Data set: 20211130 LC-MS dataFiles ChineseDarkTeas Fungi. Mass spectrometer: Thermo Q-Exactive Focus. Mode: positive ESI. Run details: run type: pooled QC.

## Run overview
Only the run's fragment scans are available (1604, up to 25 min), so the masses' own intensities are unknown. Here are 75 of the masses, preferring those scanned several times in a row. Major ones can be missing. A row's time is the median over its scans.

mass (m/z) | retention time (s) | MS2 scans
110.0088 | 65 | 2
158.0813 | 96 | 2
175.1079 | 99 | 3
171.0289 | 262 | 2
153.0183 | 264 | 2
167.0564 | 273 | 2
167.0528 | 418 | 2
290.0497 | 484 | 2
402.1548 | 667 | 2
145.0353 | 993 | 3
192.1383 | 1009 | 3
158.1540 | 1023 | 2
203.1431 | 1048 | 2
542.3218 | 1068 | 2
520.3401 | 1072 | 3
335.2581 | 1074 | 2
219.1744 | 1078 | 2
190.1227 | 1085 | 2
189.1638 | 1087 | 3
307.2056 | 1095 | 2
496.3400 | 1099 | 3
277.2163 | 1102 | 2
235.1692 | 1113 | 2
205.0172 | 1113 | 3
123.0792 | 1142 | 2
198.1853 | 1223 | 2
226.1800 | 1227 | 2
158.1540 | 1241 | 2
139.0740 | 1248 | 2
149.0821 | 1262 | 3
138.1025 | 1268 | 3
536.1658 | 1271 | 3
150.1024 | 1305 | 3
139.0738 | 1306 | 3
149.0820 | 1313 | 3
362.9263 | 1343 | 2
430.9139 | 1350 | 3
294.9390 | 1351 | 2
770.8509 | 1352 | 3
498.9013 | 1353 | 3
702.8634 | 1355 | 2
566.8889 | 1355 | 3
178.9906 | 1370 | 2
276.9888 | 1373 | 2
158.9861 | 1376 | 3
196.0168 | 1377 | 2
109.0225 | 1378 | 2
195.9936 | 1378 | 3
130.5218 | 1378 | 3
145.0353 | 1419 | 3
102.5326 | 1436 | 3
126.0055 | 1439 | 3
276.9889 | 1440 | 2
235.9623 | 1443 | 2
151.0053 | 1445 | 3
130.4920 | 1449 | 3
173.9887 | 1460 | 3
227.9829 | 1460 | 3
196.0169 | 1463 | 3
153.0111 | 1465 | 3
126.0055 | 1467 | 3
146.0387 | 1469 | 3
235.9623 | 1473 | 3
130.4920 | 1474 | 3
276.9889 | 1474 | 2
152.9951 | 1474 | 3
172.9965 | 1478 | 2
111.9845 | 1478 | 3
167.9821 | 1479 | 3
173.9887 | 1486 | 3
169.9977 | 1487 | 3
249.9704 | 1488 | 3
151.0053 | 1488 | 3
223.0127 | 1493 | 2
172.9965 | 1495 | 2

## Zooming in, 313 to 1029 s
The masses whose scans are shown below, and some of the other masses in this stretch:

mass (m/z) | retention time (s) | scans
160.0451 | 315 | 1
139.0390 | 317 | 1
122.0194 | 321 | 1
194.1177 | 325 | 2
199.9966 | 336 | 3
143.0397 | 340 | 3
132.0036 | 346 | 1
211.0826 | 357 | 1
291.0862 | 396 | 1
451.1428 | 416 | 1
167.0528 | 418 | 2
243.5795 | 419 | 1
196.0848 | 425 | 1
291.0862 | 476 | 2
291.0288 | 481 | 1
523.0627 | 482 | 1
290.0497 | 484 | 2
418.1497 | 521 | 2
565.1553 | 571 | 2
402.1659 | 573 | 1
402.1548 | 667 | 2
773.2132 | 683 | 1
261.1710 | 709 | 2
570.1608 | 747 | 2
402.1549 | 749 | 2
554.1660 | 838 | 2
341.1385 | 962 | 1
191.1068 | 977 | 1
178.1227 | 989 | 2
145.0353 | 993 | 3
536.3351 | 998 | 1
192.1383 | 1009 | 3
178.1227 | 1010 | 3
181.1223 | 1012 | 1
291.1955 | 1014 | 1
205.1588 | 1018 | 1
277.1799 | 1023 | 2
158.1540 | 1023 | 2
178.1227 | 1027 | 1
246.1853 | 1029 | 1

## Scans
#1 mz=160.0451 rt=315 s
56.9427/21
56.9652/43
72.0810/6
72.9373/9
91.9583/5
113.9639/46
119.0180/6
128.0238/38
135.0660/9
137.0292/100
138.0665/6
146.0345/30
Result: Unassigned.

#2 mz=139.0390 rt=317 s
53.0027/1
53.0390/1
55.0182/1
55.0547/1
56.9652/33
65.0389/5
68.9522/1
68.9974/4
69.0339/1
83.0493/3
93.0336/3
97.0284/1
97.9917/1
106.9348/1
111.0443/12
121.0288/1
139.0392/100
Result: Ion C7H7O3+, likely [M+H]+ of C7H6O3; structure open.

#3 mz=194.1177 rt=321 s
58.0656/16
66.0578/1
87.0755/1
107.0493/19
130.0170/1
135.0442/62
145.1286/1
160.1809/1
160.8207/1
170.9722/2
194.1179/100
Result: Ion C11H16NO2+, likely [M]+ of C11H16NO2; structure open. Estimated probability 0.87.
Peak formulas, by exact mass: 58.0656 C3H8N+ | 107.0493 C7H7O+ | 135.0442 C8H7O2+ | 194.1179 C11H16NO2+ (precursor)
Possible structures for C11H16NO2 [M]+ (probability): (4-carboxyphenyl)methyl-trimethylazanium, C[N+](C)(C)Cc1ccc(C(=O)O)cc1 52% | (3-carboxyphenyl)methyl-trimethylazanium, C[N+](C)(C)Cc1cccc(C(=O)O)c1 6% | other 42%

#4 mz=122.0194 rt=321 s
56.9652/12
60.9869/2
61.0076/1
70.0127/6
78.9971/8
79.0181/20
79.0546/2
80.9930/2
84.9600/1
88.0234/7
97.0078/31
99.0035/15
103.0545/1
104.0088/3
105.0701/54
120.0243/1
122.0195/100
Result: No annotation.

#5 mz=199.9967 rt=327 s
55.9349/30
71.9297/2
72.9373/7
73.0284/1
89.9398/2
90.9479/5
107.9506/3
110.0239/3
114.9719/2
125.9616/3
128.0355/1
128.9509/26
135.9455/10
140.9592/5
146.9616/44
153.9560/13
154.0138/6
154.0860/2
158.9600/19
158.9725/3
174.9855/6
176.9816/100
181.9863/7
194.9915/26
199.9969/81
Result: Likely inorganic or metal-containing ion. Estimated probability 0.80.

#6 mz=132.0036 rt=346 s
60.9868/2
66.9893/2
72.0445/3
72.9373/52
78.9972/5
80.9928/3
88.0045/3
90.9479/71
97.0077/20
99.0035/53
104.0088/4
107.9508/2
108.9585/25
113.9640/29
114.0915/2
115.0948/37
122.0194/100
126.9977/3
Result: Likely inorganic or metal-containing ion. A better scan would help confirm this. Estimated probability 0.78.

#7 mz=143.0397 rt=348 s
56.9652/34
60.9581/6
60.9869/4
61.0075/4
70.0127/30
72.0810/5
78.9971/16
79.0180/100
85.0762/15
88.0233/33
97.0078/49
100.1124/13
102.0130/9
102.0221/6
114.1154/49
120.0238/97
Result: No confident match or formula.

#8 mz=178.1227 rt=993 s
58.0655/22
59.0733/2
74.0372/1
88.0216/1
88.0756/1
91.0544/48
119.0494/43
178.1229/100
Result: Composition C11H16NO+; not identified further. Estimated probability 1.00.
Peak formulas, by exact mass: 58.0655 C3H8N+ | 91.0544 C7H7+ | 119.0494 C8H7O+ | 178.1229 C11H16NO+ (precursor)
Possible structures for C11H16NO [M]+ (probability): (3-formylphenyl)methyl-trimethylazanium, C[N+](C)(C)Cc1cccc(C=O)c1 34% | (2-formylphenyl)methyl-trimethylazanium, C[N+](C)(C)Cc1ccccc1C=O 27% | trimethyl(phenacyl)azanium, C[N+](C)(C)CC(=O)c1ccccc1 16% | (4-formylphenyl)methyl-trimethylazanium, C[N+](C)(C)Cc1ccc(C=O)cc1 4% | other 19%

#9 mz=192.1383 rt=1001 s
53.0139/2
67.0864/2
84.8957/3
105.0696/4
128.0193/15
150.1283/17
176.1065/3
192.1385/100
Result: Ion C12H18NO+, likely [M+H]+ of C12H17NO; structure open. Estimated probability 0.90.
Peak formulas, by exact mass: 105.0696 C8H9+ | 150.1283 C10H16N+ | 176.1065 C11H14NO+ | 192.1385 C12H18NO+ (precursor)

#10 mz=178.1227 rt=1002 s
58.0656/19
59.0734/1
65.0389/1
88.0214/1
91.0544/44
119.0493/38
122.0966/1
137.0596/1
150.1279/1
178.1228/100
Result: Composition C11H16NO+; not identified further. Estimated probability 1.00.
Peak formulas, by exact mass: 58.0656 C3H8N+ | 91.0544 C7H7+ | 119.0493 C8H7O+ | 178.1228 C11H16NO+ (precursor)
Possible structures for C11H16NO [M]+ (probability): (3-formylphenyl)methyl-trimethylazanium, C[N+](C)(C)Cc1cccc(C=O)c1 34% | (2-formylphenyl)methyl-trimethylazanium, C[N+](C)(C)Cc1ccccc1C=O 27% | trimethyl(phenacyl)azanium, C[N+](C)(C)CC(=O)c1ccccc1 16% | (4-formylphenyl)methyl-trimethylazanium, C[N+](C)(C)Cc1ccc(C=O)cc1 4% | other 19%

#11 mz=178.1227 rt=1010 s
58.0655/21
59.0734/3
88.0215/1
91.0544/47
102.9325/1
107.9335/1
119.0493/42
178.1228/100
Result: Composition C11H16NO+; not identified further. Estimated probability 1.00. Likely class: Benzene and substituted derivatives.
Peak formulas, by exact mass: 58.0655 C3H8N+ | 91.0544 C7H7+ | 119.0493 C8H7O+ | 178.1228 C11H16NO+ (precursor)
Possible structures for C11H16NO [M]+ (probability): (3-formylphenyl)methyl-trimethylazanium, C[N+](C)(C)Cc1cccc(C=O)c1 34% | (2-formylphenyl)methyl-trimethylazanium, C[N+](C)(C)Cc1ccccc1C=O 27% | trimethyl(phenacyl)azanium, C[N+](C)(C)CC(=O)c1ccccc1 16% | (4-formylphenyl)methyl-trimethylazanium, C[N+](C)(C)Cc1ccc(C=O)cc1 4% | other 19%

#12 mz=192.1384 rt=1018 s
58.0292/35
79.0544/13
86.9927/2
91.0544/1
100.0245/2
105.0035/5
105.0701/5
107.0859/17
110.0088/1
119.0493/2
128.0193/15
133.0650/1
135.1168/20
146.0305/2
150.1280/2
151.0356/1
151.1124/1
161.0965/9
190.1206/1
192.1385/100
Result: Ion C12H18NO+, likely [M+H]+ of C12H17NO; structure open. Estimated probability 0.97.
Peak formulas, by exact mass: 58.0292 C2H4NO+ | 79.0544 C6H7+ | 91.0544 C7H7+ | 105.0701 C8H9+ | 107.0859 C8H11+ | 119.0493 C8H7O+ | 135.1168 C10H15+ | 150.1280 C10H16N+ | 161.0965 C11H13O+ | 192.1385 C12H18NO+ (precursor)
Possible structures for C12H17NO [M+H]+ (probability): 3,4-diethyl-N-methylbenzamide, CCc1ccc(C(=O)NC)cc1CC 8% | 3,5-diethyl-N-methylbenzamide, CCc1cc(CC)cc(C(=O)NC)c1 6% | other 86%

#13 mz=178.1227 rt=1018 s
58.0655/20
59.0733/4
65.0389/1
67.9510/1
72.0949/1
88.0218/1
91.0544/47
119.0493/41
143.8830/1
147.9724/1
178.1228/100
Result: Composition C11H16NO+; not identified further. Estimated probability 1.00.
Peak formulas, by exact mass: 58.0655 C3H8N+ | 91.0544 C7H7+ | 119.0493 C8H7O+ | 178.1228 C11H16NO+ (precursor)
Possible structures for C11H16NO [M]+ (probability): (3-formylphenyl)methyl-trimethylazanium, C[N+](C)(C)Cc1cccc(C=O)c1 34% | (2-formylphenyl)methyl-trimethylazanium, C[N+](C)(C)Cc1ccccc1C=O 27% | trimethyl(phenacyl)azanium, C[N+](C)(C)CC(=O)c1ccccc1 16% | (4-formylphenyl)methyl-trimethylazanium, C[N+](C)(C)Cc1ccc(C=O)cc1 4% | other 19%

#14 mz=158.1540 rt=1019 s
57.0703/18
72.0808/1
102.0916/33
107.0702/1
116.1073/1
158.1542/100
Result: Ion C9H20NO+, likely [M+H]+ of C9H19NO; structure open. Estimated probability 0.98.
Peak formulas, by exact mass: 57.0703 C4H9+ | 102.0916 C5H12NO+ | 158.1542 C9H20NO+ (precursor)

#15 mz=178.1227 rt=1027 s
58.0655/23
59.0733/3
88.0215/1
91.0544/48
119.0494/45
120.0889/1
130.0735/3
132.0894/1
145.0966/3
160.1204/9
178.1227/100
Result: Composition C11H16NO+; not identified further. Estimated probability 1.00.
Peak formulas, by exact mass: 58.0655 C3H8N+ | 91.0544 C7H7+ | 119.0494 C8H7O+ | 178.1227 C11H16NO+ (precursor)
Possible structures for C11H16NO [M]+ (probability): (3-formylphenyl)methyl-trimethylazanium, C[N+](C)(C)Cc1cccc(C=O)c1 34% | (2-formylphenyl)methyl-trimethylazanium, C[N+](C)(C)Cc1ccccc1C=O 27% | trimethyl(phenacyl)azanium, C[N+](C)(C)CC(=O)c1ccccc1 16% | (4-formylphenyl)methyl-trimethylazanium, C[N+](C)(C)Cc1ccc(C=O)cc1 4% | other 19%

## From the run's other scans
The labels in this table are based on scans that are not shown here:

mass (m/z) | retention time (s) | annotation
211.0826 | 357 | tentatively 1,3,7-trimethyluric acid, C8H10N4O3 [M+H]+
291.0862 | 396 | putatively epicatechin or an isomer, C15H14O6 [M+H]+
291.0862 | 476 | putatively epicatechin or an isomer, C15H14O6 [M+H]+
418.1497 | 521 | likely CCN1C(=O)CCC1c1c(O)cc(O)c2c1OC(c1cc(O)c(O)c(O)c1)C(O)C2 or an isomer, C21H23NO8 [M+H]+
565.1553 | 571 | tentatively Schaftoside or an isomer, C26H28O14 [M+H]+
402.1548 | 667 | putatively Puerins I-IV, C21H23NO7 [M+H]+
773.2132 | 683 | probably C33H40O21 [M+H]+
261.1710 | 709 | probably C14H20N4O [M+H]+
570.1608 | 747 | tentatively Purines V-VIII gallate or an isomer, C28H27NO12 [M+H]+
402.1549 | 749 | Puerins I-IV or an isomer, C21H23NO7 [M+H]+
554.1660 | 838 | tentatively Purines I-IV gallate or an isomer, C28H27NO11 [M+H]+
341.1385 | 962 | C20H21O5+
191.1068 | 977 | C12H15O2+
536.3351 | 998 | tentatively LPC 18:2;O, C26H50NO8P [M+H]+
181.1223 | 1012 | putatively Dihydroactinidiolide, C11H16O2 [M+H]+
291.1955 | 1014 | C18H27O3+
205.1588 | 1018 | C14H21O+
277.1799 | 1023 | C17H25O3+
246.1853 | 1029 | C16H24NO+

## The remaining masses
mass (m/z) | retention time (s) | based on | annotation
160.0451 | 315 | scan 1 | unlabelled
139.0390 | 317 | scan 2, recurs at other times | probably C7H6O3 [M+H]+ (perhaps background, or a peak's tail)
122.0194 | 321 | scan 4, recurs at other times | unlabelled (perhaps background, or a peak's tail)
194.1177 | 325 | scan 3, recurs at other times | probably C11H16NO2 [M]+ (perhaps background, or a peak's tail)
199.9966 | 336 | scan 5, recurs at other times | probably an inorganic or metal-containing ion (perhaps background, or a peak's tail)
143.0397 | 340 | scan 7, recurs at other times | unlabelled (perhaps background, or a peak's tail)
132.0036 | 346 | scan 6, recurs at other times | probably an inorganic or metal-containing ion (perhaps background, or a peak's tail)
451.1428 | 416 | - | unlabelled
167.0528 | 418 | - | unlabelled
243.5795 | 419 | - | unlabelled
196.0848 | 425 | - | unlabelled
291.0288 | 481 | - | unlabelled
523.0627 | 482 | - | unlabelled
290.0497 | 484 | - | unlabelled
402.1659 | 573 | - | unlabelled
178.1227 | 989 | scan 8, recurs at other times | C11H16NO+ (perhaps background, or a peak's tail)
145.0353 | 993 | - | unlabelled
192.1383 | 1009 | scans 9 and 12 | probably C12H17NO [M+H]+
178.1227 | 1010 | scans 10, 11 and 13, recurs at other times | C11H16NO+ (perhaps background, or a peak's tail)
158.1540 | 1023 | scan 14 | probably C9H19NO [M+H]+
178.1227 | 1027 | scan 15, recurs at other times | C11H16NO+ (perhaps background, or a peak's tail)